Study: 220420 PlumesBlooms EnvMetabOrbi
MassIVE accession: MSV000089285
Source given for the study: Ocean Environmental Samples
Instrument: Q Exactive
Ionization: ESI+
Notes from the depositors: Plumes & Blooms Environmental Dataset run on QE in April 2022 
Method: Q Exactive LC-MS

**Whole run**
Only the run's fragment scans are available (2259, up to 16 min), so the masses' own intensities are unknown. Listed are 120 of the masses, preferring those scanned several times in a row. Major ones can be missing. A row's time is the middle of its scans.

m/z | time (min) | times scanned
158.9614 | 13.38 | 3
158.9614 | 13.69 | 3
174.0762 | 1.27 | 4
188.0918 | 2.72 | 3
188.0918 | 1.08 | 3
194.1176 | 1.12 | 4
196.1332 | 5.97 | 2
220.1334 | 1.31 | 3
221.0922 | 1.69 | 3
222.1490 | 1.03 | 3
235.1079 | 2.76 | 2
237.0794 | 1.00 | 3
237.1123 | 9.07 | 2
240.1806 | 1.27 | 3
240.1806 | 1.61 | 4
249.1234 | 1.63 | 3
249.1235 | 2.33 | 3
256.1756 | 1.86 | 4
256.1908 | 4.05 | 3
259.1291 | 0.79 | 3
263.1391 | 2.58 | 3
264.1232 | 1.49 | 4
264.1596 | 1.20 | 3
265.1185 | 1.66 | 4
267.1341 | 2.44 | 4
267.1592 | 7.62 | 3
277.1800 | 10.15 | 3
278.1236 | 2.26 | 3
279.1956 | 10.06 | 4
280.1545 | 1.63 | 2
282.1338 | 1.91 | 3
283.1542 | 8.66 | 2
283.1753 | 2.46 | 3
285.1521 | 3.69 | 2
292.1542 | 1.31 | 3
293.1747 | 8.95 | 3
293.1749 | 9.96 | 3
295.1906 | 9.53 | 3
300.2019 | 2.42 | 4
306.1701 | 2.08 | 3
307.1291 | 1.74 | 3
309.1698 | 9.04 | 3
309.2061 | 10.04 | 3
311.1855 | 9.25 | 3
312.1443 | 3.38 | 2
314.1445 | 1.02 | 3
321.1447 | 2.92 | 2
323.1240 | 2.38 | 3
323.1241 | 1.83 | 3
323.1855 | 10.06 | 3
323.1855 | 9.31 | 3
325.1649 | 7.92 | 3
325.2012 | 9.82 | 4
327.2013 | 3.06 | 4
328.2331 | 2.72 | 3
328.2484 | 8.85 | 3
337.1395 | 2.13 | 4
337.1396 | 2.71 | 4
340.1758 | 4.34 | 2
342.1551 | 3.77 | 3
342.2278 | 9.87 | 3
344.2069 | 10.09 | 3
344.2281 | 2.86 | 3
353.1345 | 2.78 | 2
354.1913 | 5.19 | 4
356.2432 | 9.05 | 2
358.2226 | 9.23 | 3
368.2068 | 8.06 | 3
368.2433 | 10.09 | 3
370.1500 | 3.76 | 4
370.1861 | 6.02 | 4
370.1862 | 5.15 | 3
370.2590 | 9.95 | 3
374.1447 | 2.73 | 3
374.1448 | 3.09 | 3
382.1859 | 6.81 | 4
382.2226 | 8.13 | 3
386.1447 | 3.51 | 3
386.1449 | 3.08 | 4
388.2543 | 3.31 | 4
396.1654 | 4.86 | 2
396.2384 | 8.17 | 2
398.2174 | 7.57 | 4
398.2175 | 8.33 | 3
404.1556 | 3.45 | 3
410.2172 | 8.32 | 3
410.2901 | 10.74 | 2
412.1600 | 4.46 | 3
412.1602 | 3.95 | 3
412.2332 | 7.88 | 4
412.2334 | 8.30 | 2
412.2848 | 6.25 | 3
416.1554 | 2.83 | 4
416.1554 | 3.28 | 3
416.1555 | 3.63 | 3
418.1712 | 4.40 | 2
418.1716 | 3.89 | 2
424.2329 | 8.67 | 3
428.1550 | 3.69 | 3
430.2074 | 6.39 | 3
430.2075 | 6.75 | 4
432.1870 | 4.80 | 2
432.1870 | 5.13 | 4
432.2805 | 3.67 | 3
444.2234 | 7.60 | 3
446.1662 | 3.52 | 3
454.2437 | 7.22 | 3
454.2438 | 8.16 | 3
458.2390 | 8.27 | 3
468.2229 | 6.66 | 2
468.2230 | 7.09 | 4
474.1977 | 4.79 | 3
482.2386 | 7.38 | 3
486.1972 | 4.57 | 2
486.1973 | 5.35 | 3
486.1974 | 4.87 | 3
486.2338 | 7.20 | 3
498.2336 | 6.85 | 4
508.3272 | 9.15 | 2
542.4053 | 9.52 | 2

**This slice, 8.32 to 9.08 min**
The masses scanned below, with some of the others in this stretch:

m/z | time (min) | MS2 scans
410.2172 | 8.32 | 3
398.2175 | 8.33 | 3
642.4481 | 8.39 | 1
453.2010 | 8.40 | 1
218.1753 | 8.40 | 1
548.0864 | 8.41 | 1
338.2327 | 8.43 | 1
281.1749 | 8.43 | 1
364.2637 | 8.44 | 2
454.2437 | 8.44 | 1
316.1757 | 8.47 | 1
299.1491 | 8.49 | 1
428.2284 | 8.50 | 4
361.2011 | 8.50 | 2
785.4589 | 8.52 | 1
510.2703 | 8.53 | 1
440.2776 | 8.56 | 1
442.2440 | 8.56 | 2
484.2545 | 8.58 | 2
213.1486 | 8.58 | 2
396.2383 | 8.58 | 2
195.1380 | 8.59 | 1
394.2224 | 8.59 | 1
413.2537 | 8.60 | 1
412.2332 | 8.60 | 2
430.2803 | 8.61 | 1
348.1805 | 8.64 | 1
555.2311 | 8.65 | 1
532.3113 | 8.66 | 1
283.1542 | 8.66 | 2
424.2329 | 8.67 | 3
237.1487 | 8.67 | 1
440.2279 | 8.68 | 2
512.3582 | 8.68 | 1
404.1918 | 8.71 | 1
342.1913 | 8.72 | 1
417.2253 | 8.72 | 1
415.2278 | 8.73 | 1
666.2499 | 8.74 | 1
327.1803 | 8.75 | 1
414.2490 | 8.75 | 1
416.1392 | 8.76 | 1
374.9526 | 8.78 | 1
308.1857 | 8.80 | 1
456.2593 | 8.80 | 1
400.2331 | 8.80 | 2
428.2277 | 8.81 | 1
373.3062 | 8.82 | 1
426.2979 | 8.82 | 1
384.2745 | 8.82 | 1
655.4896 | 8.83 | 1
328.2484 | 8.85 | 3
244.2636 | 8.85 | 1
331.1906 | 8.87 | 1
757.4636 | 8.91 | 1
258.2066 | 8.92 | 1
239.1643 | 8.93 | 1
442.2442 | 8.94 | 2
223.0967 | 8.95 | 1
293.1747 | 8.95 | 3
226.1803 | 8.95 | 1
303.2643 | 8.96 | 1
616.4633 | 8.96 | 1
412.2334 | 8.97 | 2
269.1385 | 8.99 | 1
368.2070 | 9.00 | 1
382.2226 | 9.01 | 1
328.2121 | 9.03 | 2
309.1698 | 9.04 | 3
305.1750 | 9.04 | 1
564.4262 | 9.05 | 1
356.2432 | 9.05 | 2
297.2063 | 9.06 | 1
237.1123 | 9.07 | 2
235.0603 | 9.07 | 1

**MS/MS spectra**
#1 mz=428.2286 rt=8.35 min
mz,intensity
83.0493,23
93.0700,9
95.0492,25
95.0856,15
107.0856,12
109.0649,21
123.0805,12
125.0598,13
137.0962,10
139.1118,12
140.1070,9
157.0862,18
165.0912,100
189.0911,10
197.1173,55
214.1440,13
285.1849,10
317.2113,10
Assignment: Likely formula C21H30O8 ([M+NH4]+, ion C21H34NO8+). Confidence 0.95.
Peak assignments:
83.0493 = C5H7O+
93.0700 = C7H9+
95.0492 = C6H7O+
95.0856 = C7H11+
107.0856 = C8H11+
109.0649 = C7H9O+
123.0805 = C8H11O+
125.0598 = C7H9O2+
137.0962 = C9H13O+
139.1118 = C9H15O+
157.0862 = C8H13O3+
165.0912 = C10H13O2+
189.0911 = C12H13O2+
197.1173 = C11H17O3+
214.1440 = C11H20NO3+
285.1849 = C19H25O2+
317.2113 = C20H29O3+ (loss of CH5NO5)

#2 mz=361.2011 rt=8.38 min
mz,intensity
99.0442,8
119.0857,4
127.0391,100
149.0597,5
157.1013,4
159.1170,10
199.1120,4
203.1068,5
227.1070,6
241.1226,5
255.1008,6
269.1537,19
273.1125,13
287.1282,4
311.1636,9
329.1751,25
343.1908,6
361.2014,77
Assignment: Composition C21H29O5+; not identified further. Confidence 0.98.
Peak assignments:
99.0442 = C5H7O2+
119.0857 = C9H11+
127.0391 = C6H7O3+
149.0597 = C9H9O2+
157.1013 = C12H13+
159.1170 = C12H15+
203.1068 = C13H15O2+ (loss of C8H14O3)
227.1070 = C15H15O2+ (loss of C6H14O3)
241.1226 = C16H17O2+ (loss of C5H12O3)
269.1537 = C18H21O2+ (loss of C3H8O3)
273.1125 = C16H17O4+ (loss of C5H12O)
287.1282 = C17H19O4+ (loss of C4H10O)
311.1636 = C20H23O3+
329.1751 = C20H25O4+ (loss of CH4O)
343.1908 = C21H27O4+ (loss of H2O)
361.2014 = precursor

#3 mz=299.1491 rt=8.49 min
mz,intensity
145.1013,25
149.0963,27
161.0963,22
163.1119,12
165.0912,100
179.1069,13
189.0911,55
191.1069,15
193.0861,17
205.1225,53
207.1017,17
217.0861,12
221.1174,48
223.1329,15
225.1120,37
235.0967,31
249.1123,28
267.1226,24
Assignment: Composition C15H23O6+; not identified further. Confidence 1.00.
Peak assignments:
145.1013 = C11H13+ (loss of C4H10O6)
149.0963 = C10H13O+ (loss of C5H10O5)
161.0963 = C11H13O+ (loss of C4H10O5)
163.1119 = C11H15O+ (loss of C4H8O5)
165.0912 = C10H13O2+ (loss of C5H10O4)
179.1069 = C11H15O2+ (loss of C4H8O4)
189.0911 = C12H13O2+
191.1069 = C12H15O2+ (loss of C3H8O4)
193.0861 = C11H13O3+ (loss of C4H10O3)
205.1225 = C13H17O2+ (loss of C2H6O4)
207.1017 = C12H15O3+ (loss of C3H8O3)
217.0861 = C13H13O3+
221.1174 = C13H17O3+ (loss of C2H6O3)
223.1329 = C13H19O3+ (loss of C2H4O3)
225.1120 = C12H17O4+ (loss of C3H6O2)
235.0967 = C13H15O4+
249.1123 = C14H17O4+
267.1226 = C14H19O5+ (loss of CH4O)

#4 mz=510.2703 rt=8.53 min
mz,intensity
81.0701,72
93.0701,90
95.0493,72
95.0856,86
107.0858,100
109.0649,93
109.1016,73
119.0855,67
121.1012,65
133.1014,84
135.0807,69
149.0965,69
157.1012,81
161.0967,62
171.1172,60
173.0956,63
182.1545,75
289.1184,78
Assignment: Ion formula probably C26H40NO9+. Confidence 0.56.
Peak assignments:
81.0701 = C6H9+
93.0701 = C7H9+
95.0493 = C6H7O+
95.0856 = C7H11+
107.0858 = C8H11+
109.0649 = C7H9O+
109.1016 = C8H13+
119.0855 = C9H11+
121.1012 = C9H13+
133.1014 = C10H13+
135.0807 = C9H11O+
149.0965 = C10H13O+
157.1012 = C12H13+
161.0967 = C11H13O+
171.1172 = C13H15+
173.0956 = C12H13O+
182.1545 = C11H20NO+

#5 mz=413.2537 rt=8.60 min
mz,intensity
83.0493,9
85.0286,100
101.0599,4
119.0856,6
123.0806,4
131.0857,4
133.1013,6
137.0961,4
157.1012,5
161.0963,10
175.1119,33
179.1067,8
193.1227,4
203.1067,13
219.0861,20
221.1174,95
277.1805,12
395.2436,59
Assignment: Ion formula probably C22H37O7+. Confidence 0.80.
Peak assignments:
83.0493 = C5H7O+
85.0286 = C4H5O2+
101.0599 = C5H9O2+
119.0856 = C9H11+
123.0806 = C8H11O+
131.0857 = C10H11+
133.1013 = C10H13+
137.0961 = C9H13O+
157.1012 = C12H13+
161.0963 = C11H13O+
175.1119 = C12H15O+
179.1067 = C11H15O2+
193.1227 = C12H17O2+
203.1067 = C13H15O2+
219.0861 = C9H15O6+ (loss of C13H22O)
221.1174 = C13H17O3+ (loss of C9H20O4)
277.1805 = C17H25O3+ (loss of C5H12O4)
395.2436 = C22H35O6+ (loss of H2O)

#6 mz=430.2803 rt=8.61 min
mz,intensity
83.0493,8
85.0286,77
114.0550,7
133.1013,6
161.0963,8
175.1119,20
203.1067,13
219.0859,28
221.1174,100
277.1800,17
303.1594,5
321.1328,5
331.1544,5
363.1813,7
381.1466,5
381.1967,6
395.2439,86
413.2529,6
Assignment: Composition C22H40NO7+; not identified further. Confidence 0.91.
Peak assignments:
83.0493 = C5H7O+
85.0286 = C4H5O2+
133.1013 = C10H13+
161.0963 = C11H13O+
175.1119 = C12H15O+
203.1067 = C13H15O2+
219.0859 = C9H15O6+
221.1174 = C13H17O3+
395.2439 = C22H35O6+ (loss of H2O + NH3)
413.2529 = C22H37O7+ (loss of NH3)

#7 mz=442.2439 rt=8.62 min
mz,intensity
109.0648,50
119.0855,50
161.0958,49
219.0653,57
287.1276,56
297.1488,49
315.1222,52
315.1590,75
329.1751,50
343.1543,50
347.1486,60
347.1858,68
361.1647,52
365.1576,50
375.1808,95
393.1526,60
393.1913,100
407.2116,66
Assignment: Likely formula C22H32O8 ([M+NH4]+, ion C22H36NO8+). Confidence 0.95.
Peak assignments:
109.0648 = C7H9O+
119.0855 = C9H11+
161.0958 = C11H13O+
219.0653 = C12H11O4+
297.1488 = C19H21O3+
315.1590 = C19H23O4+
329.1751 = C20H25O4+
343.1543 = C20H23O5+
347.1486 = C19H23O6+
347.1858 = C20H27O5+
361.1647 = C20H25O6+
375.1808 = C21H27O6+
393.1913 = C21H29O7+

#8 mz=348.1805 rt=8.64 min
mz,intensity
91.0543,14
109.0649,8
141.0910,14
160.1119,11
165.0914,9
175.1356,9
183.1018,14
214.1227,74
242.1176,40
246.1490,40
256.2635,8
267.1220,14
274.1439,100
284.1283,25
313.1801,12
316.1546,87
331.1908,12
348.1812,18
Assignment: Likely formula C19H25NO5 ([M+H]+, ion C19H26NO5+). Confidence 0.95.
Peak assignments:
91.0543 = C7H7+
109.0649 = C7H9O+
141.0910 = C8H13O2+
160.1119 = C11H14N+ (loss of C8H12O5)
165.0914 = C10H13O2+ (loss of C9H13NO3)
183.1018 = C10H15O3+ (loss of C9H11NO2)
214.1227 = C14H16NO+ (loss of C5H10O4)
242.1176 = C15H16NO2+ (loss of C4H10O3)
246.1490 = C15H20NO2+ (loss of C4H6O3)
267.1220 = C14H19O5+ (loss of C5H7N)
274.1439 = C16H20NO3+ (loss of C3H6O2)
284.1283 = C17H18NO3+
316.1546 = C18H22NO4+ (loss of CH4O)
348.1812 = precursor

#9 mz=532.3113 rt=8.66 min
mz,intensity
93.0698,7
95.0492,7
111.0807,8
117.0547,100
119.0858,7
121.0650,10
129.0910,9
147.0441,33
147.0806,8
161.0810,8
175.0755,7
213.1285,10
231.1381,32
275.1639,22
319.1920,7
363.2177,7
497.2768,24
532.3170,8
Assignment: Likely formula C26H42O10 ([M+NH4]+, ion C26H46NO10+). Confidence 0.90.
Peak assignments:
93.0698 = C7H9+
95.0492 = C6H7O+
111.0807 = C7H11O+
117.0547 = C5H9O3+
119.0858 = C9H11+
121.0650 = C8H9O+
129.0910 = C7H13O2+
147.0441 = C9H7O2+
147.0806 = C10H11O+
161.0810 = C7H13O4+
175.0755 = C11H11O2+
213.1285 = C15H17O+
231.1381 = C15H19O2+
275.1639 = C17H23O3+
532.3170 = precursor

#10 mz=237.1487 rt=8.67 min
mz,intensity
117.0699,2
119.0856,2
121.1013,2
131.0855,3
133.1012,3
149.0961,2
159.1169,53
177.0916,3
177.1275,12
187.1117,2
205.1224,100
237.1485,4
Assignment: Likely formula C14H20O3 ([M+H]+, ion C14H21O3+). Confidence 0.94.
Peak assignments:
159.1169 = C12H15+ (loss of C2H6O3)
177.1275 = C12H17O+ (loss of C2H4O2)
205.1224 = C13H17O2+ (loss of CH4O)
237.1485 = precursor

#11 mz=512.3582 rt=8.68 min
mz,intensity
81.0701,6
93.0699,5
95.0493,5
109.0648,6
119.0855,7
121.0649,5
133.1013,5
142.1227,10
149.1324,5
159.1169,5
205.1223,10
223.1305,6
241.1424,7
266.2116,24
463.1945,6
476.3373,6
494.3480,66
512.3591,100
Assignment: Likely formula C28H49NO7 ([M+H]+, ion C28H50NO7+). Confidence 0.83.
Peak assignments:
81.0701 = C6H9+
93.0699 = C7H9+
95.0493 = C6H7O+
109.0648 = C7H9O+
119.0855 = C9H11+
121.0649 = C8H9O+
133.1013 = C10H13+
142.1227 = C8H16NO+
149.1324 = C11H17+
159.1169 = C12H15+
205.1223 = C13H17O2+
266.2116 = C16H28NO2+
476.3373 = C28H46NO5+ (loss of 2 H2O)
494.3480 = C28H48NO6+ (loss of H2O)
512.3591 = precursor

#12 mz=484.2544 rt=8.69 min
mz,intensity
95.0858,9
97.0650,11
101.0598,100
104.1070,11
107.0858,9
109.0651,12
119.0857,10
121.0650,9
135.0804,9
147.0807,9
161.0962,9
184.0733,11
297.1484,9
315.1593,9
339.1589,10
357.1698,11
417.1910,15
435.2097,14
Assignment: Likely formula C24H34O9 ([M+NH4]+, ion C24H38NO9+). Confidence 0.94.
Peak assignments:
95.0858 = C7H11+
97.0650 = C6H9O+
101.0598 = C5H9O2+
107.0858 = C8H11+
109.0651 = C7H9O+
119.0857 = C9H11+
121.0650 = C8H9O+
135.0804 = C9H11O+
147.0807 = C10H11O+
161.0962 = C11H13O+
339.1589 = C21H23O4+
357.1698 = C21H25O5+
417.1910 = C23H29O7+

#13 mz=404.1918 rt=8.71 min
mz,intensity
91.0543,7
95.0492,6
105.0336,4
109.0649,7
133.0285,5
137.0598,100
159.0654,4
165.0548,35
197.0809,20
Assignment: Ion formula probably C18H30NO9+. Confidence 0.56.
Peak assignments:
91.0543 = C7H7+
95.0492 = C6H7O+
109.0649 = C7H9O+
133.0285 = C8H5O2+
137.0598 = C8H9O2+
165.0548 = C9H9O3+
197.0809 = C10H13O4+

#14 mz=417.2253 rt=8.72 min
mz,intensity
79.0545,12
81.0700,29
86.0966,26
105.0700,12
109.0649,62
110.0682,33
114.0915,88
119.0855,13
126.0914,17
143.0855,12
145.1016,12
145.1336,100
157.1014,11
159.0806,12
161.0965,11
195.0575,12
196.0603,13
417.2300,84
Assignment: Small ions: 157.1014 C12H13+, 145.1336 C7H17N2O+, 145.1016 C11H13+, 143.0855 C11H11+, 126.0914 C7H12NO+, 119.0855 C9H11+, 114.0915 C6H12NO+, 109.0649 C7H9O+, 105.0700 C8H9+, 86.0966 C5H12N+, 81.0700 C6H9+, 79.0545 C6H7+. Often a marker: 86.0966 (leucine or isoleucine immonium); isomers are possible. No formula scored well. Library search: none.

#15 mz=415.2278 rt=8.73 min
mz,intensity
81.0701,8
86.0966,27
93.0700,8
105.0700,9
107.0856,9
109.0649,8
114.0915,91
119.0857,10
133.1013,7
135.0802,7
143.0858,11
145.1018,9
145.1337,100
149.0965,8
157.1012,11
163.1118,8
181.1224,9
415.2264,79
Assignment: Small ions: 163.1118 C11H15O+, 157.1012 C12H13+, 149.0965 C10H13O+, 145.1337 C7H17N2O+, 143.0858 C11H11+, 135.0802 C9H11O+, 133.1013 C10H13+, 119.0857 C9H11+, 114.0915 C6H12NO+, 109.0649 C7H9O+, 107.0856 C8H11+, 105.0700 C8H9+, 93.0700 C7H9+, 86.0966 C5H12N+, 81.0701 C6H9+. Often a marker: 86.0966 (leucine or isoleucine immonium); isomers are possible. No formula scored well. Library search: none.

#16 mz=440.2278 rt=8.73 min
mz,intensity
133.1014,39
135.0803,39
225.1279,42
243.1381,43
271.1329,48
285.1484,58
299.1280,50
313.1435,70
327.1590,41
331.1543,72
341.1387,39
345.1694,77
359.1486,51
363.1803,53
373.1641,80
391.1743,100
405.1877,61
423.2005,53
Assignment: Likely formula C22H30O8 ([M+NH4]+, ion C22H34NO8+). Confidence 0.95.
Peak assignments:
133.1014 = C10H13+
135.0803 = C9H11O+
225.1279 = C16H17O+
243.1381 = C16H19O2+ (loss of C6H15NO6)
313.1435 = C19H21O4+
327.1590 = C20H23O4+
331.1543 = C19H23O5+
341.1387 = C20H21O5+
345.1694 = C20H25O5+
359.1486 = C20H23O6+
363.1803 = C20H27O6+ (loss of C2H7NO2)
373.1641 = C21H25O6+
423.2005 = C22H31O8+ (loss of NH3)

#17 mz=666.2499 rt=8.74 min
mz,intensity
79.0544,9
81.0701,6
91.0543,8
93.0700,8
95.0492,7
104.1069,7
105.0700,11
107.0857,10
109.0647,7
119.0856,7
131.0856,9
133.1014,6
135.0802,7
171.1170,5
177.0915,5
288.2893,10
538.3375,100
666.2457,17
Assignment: Small ions: 171.1170 C13H15+, 135.0802 C9H11O+, 133.1014 C10H13+, 131.0856 C10H11+, 119.0856 C9H11+, 109.0647 C7H9O+, 107.0857 C8H11+, 105.0700 C8H9+, 104.1069 C5H14NO+, 95.0492 C6H7O+, 93.0700 C7H9+, 91.0543 C7H7+, 81.0701 C6H9+, 79.0544 C6H7+. No formula scored well. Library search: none.

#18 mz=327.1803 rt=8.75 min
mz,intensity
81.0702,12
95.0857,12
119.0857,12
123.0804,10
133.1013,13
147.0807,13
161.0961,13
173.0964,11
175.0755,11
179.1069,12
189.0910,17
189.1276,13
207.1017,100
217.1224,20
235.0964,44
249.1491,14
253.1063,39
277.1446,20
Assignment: Likely formula C17H26O6 ([M+H]+, ion C17H27O6+). Confidence 0.82.
Peak assignments:
81.0702 = C6H9+
95.0857 = C7H11+
119.0857 = C9H11+
123.0804 = C8H11O+
133.1013 = C10H13+ (loss of C7H14O6)
147.0807 = C10H11O+ (loss of C7H16O5)
161.0961 = C11H13O+ (loss of C6H14O5)
173.0964 = C12H13O+
175.0755 = C11H11O2+
179.1069 = C11H15O2+ (loss of C6H12O4)
189.1276 = C13H17O+ (loss of C4H10O5)
207.1017 = C12H15O3+ (loss of C5H12O3)
217.1224 = C14H17O2+
249.1491 = C15H21O3+ (loss of C2H6O3)
277.1446 = C16H21O4+

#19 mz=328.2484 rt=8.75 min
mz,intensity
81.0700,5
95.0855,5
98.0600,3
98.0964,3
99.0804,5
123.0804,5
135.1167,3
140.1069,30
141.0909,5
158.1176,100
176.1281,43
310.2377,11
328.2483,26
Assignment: [M+H]+ of C18H33NO4; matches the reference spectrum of CC(C)CC1NC(=O)CCCCCCCC(C)OC(=O)CC1O.
Peak assignments:
123.0804 = C8H11O+
135.1167 = C10H15+ (loss of C8H19NO4)
140.1069 = C8H14NO+ (loss of C10H20O3)
158.1176 = C8H16NO2+ (loss of C10H18O2)
176.1281 = C8H18NO3+ (loss of C10H16O)
310.2377 = C18H32NO3+ (loss of H2O)
328.2483 = precursor

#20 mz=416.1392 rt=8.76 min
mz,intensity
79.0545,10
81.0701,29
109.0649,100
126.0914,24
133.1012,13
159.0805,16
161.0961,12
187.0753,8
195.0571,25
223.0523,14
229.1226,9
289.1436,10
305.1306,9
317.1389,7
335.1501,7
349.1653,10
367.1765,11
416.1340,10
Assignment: Small ions: 133.1012 C10H13+, 126.0914 C7H12NO+, 109.0649 C7H9O+, 81.0701 C6H9+, 79.0545 C6H7+. No formula scored well. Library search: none.

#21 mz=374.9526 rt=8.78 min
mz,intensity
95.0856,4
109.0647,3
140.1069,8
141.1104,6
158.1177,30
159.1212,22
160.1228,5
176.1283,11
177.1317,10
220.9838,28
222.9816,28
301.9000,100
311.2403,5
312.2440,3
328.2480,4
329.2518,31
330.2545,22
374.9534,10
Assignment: Small ions: 158.1177 C8H16NO2+, 140.1069 C8H14NO+. No formula scored well. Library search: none.

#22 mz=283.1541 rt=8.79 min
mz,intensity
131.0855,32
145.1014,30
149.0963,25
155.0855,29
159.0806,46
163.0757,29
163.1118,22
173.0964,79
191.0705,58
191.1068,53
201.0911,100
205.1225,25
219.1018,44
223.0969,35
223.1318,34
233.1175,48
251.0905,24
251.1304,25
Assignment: Likely formula C15H22O5 ([M+H]+, ion C15H23O5+). Confidence 0.85.
Peak assignments:
131.0855 = C10H11+ (loss of C5H12O5)
145.1014 = C11H13+ (loss of C4H10O5)
149.0963 = C10H13O+ (loss of C5H10O4)
155.0855 = C12H11+
163.0757 = C10H11O2+ (loss of C5H12O3)
163.1118 = C11H15O+ (loss of C4H8O4)
173.0964 = C12H13O+
191.1068 = C12H15O2+ (loss of C3H8O3)
201.0911 = C13H13O2+
205.1225 = C13H17O2+ (loss of C2H6O3)
219.1018 = C13H15O3+
223.0969 = C12H15O4+ (loss of C3H8O)
233.1175 = C14H17O3+

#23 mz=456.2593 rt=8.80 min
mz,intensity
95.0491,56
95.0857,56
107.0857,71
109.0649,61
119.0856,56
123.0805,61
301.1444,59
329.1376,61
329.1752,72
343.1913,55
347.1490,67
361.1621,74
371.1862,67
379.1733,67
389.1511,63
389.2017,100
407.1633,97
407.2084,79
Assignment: Ion formula probably C23H38NO8+. Confidence 0.54.
Peak assignments:
95.0491 = C6H7O+
95.0857 = C7H11+
107.0857 = C8H11+
109.0649 = C7H9O+
119.0856 = C9H11+
123.0805 = C8H11O+
329.1752 = C20H25O4+
343.1913 = C21H27O4+
371.1862 = C22H27O5+

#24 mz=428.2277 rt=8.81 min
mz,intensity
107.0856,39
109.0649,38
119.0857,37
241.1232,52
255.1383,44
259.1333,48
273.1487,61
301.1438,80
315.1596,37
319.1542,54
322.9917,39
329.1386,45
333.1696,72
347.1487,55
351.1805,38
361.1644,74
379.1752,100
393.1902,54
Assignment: Composition C21H34NO8+; not identified further. Confidence 0.99.
Peak assignments:
107.0856 = C8H11+
109.0649 = C7H9O+
119.0857 = C9H11+
301.1438 = C18H21O4+
315.1596 = C19H23O4+
319.1542 = C18H23O5+
329.1386 = C19H21O5+
333.1696 = C19H25O5+
347.1487 = C19H23O6+
351.1805 = C19H27O6+ (loss of C2H7NO2)
361.1644 = C20H25O6+
379.1752 = C20H27O7+
393.1902 = C21H29O7+ (loss of H2O + NH3)

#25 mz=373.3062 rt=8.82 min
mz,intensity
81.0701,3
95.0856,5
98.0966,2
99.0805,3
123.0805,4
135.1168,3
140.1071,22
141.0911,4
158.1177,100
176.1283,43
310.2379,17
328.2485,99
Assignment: Ion formula probably C20H41N2O4+. Confidence 0.71.
Peak assignments:
95.0856 = C7H11+
140.1071 = C8H14NO+
141.0911 = C8H13O2+
158.1177 = C8H16NO2+
176.1283 = C8H18NO3+ (loss of C12H23NO)
310.2379 = C18H32NO3+
328.2485 = C18H34NO4+ (loss of C2H7N)

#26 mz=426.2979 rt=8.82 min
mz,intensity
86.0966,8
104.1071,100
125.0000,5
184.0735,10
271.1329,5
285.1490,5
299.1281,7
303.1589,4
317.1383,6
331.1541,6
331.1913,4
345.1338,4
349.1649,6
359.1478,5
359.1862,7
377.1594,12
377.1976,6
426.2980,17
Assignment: Small ions: 104.1071 C5H14NO+, 86.0966 C5H12N+. Often a marker: 104.1071 (choline); isomers are possible. Tentative formulas, best first: C20H45NO6P+ 0.14. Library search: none.

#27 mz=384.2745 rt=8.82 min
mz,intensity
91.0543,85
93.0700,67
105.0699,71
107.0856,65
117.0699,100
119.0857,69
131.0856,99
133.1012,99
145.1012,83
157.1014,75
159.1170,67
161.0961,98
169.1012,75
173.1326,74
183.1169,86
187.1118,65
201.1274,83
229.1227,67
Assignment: Likely formula C21H34O5 ([M+NH4]+, ion C21H38NO5+). Confidence 0.96.
Peak assignments:
91.0543 = C7H7+
93.0700 = C7H9+
105.0699 = C8H9+
107.0856 = C8H11+
117.0699 = C9H9+
119.0857 = C9H11+
131.0856 = C10H11+
133.1012 = C10H13+
145.1012 = C11H13+
157.1014 = C12H13+
159.1170 = C12H15+
161.0961 = C11H13O+
169.1012 = C13H13+
173.1326 = C13H17+
183.1169 = C14H15+
187.1118 = C13H15O+
201.1274 = C14H17O+

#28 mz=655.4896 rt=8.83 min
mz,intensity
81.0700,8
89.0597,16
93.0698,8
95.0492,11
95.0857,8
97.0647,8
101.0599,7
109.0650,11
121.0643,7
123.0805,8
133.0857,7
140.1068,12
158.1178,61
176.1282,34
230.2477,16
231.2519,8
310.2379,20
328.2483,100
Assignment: Appears at about the same time as scan 19, and the two masses fit one molecule, C18H33NO4, as [M+H]+ there and [2M+H]+ here. That would make the ion C36H67N2O8+.
Peak assignments:
81.0700 = C6H9+
93.0698 = C7H9+
95.0492 = C6H7O+
95.0857 = C7H11+
97.0647 = C6H9O+
101.0599 = C5H9O2+
109.0650 = C7H9O+
121.0643 = C8H9O+
123.0805 = C8H11O+
140.1068 = C8H14NO+
158.1178 = C8H16NO2+
176.1282 = C8H18NO3+
230.2477 = C14H32NO+
310.2379 = C18H32NO3+
328.2483 = C18H34NO4+

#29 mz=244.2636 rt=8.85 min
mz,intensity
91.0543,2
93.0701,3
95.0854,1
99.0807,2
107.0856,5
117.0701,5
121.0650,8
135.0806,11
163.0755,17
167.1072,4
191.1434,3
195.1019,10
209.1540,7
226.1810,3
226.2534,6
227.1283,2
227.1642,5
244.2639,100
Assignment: Losses from the precursor: H2O to 226.2534. No formula scored well. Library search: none.

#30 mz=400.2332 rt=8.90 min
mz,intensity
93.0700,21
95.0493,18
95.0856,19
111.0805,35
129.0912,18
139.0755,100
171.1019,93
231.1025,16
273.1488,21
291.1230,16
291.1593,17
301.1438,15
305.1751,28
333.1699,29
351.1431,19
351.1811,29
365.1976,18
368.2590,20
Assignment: Likely formula C20H30O7 ([M+NH4]+, ion C20H34NO7+). Confidence 0.96.
Peak assignments:
93.0700 = C7H9+
95.0493 = C6H7O+
95.0856 = C7H11+
111.0805 = C7H11O+
129.0912 = C7H13O2+
139.0755 = C8H11O2+
171.1019 = C9H15O3+
273.1488 = C17H21O3+
291.1593 = C17H23O4+
301.1438 = C18H21O4+
305.1751 = C18H25O4+
333.1699 = C19H25O5+
351.1811 = C19H27O6+

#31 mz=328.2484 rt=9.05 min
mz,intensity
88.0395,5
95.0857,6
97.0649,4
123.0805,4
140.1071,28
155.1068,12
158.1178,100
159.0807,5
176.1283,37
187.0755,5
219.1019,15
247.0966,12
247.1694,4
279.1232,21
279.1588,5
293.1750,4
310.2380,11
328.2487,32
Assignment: [M+H]+ of C18H33NO4; probably CC(C)CC1NC(=O)CCCCCCCC(C)OC(=O)CC1O or a near isomer. Confidence 0.75.
Peak assignments:
88.0395 = C3H6NO2+
95.0857 = C7H11+
123.0805 = C8H11O+
140.1071 = C8H14NO+ (loss of C10H20O3)
155.1068 = C9H15O2+ (loss of C9H19NO2)
158.1178 = C8H16NO2+ (loss of C10H18O2)
159.0807 = C11H11O+
176.1283 = C8H18NO3+ (loss of C10H16O)
310.2380 = C18H32NO3+ (loss of H2O)
328.2487 = precursor

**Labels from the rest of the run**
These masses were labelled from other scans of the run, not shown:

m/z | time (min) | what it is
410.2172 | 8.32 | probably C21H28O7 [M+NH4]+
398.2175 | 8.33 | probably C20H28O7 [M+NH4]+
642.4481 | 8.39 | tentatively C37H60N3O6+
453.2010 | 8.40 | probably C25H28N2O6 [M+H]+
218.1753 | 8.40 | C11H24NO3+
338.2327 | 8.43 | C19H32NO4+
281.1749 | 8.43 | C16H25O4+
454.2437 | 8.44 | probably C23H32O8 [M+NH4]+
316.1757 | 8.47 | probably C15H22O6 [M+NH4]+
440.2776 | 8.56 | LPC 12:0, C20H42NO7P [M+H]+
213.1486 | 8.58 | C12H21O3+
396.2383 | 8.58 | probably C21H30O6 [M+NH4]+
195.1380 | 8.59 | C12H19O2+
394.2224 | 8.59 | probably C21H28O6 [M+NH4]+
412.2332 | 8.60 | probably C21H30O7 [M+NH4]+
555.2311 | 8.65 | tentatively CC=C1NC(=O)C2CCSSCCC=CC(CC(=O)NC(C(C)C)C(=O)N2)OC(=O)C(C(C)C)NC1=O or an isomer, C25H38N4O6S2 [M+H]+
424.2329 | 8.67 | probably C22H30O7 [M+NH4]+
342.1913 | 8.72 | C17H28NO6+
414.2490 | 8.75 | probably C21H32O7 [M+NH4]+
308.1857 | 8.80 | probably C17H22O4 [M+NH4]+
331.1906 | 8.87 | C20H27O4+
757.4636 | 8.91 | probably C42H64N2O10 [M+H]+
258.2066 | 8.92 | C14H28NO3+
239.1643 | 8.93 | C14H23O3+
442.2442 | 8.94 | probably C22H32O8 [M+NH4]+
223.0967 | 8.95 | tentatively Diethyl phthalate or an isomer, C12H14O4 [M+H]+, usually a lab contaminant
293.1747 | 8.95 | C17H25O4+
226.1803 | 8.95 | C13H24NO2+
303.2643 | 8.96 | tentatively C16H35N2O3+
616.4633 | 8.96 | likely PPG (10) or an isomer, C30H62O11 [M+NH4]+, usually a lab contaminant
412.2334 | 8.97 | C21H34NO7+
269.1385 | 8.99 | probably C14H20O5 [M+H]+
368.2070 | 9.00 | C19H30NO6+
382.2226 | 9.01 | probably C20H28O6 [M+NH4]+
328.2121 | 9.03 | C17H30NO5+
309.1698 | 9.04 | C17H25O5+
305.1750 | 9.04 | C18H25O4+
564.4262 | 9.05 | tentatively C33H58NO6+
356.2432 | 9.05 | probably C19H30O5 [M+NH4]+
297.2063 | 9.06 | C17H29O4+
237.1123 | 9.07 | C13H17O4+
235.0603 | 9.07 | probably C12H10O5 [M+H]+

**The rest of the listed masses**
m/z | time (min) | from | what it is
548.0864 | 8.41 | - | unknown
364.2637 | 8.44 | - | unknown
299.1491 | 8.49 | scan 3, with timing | probably [M+H]+ of the molecule that gives 316.1757 (C15H22O6)
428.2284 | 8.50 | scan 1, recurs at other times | probably C21H30O8 [M+NH4]+ (perhaps background, or a peak's tail)
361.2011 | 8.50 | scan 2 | C21H29O5+
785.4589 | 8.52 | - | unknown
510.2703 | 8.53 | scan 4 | tentatively C26H40NO9+
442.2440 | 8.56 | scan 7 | probably C22H32O8 [M+NH4]+
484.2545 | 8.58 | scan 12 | probably C24H34O9 [M+NH4]+
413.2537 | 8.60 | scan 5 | tentatively C22H37O7+
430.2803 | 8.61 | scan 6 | C22H40NO7+
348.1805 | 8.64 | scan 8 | probably C19H25NO5 [M+H]+
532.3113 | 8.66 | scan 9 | probably C26H42O10 [M+NH4]+
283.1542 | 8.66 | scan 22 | probably C15H22O5 [M+H]+
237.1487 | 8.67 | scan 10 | probably C14H20O3 [M+H]+
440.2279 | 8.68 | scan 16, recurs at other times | probably C22H30O8 [M+NH4]+ (perhaps background, or a peak's tail)
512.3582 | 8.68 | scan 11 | probably C28H49NO7 [M+H]+
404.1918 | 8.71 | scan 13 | tentatively C18H30NO9+
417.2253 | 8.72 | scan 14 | unknown
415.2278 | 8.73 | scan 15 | unknown
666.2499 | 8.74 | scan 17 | unknown
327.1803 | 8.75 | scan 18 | probably C17H26O6 [M+H]+
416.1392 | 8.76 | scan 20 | unknown
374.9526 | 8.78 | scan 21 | unknown
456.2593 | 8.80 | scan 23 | tentatively C23H38NO8+
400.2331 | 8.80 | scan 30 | probably C20H30O7 [M+NH4]+
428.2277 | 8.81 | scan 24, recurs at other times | C21H34NO8+ (perhaps background, or a peak's tail)
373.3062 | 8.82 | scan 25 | tentatively C20H41N2O4+
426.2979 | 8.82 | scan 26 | unknown
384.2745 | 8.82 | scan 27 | probably C21H34O5 [M+NH4]+
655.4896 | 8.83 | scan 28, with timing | probably [2M+H]+ of the molecule that gives 328.2484 (putatively CC(C)CC1NC(=O)CCCCCCCC(C)OC(=O)CC1O)
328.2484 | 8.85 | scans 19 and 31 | putatively CC(C)CC1NC(=O)CCCCCCCC(C)OC(=O)CC1O, C18H33NO4 [M+H]+
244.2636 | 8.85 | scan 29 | unknown

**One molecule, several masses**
- At 8.47 min, 2 masses probably come from one molecule, C15H22O6: 316.1757 [M+NH4]+ and 299.1491 [M+H]+.
- At 8.85 min, 2 masses probably come from one molecule, putatively CC(C)CC1NC(=O)CCCCCCCC(C)OC(=O)CC1O (C18H33NO4): 328.2484 [M+H]+ and 655.4896 [2M+H]+.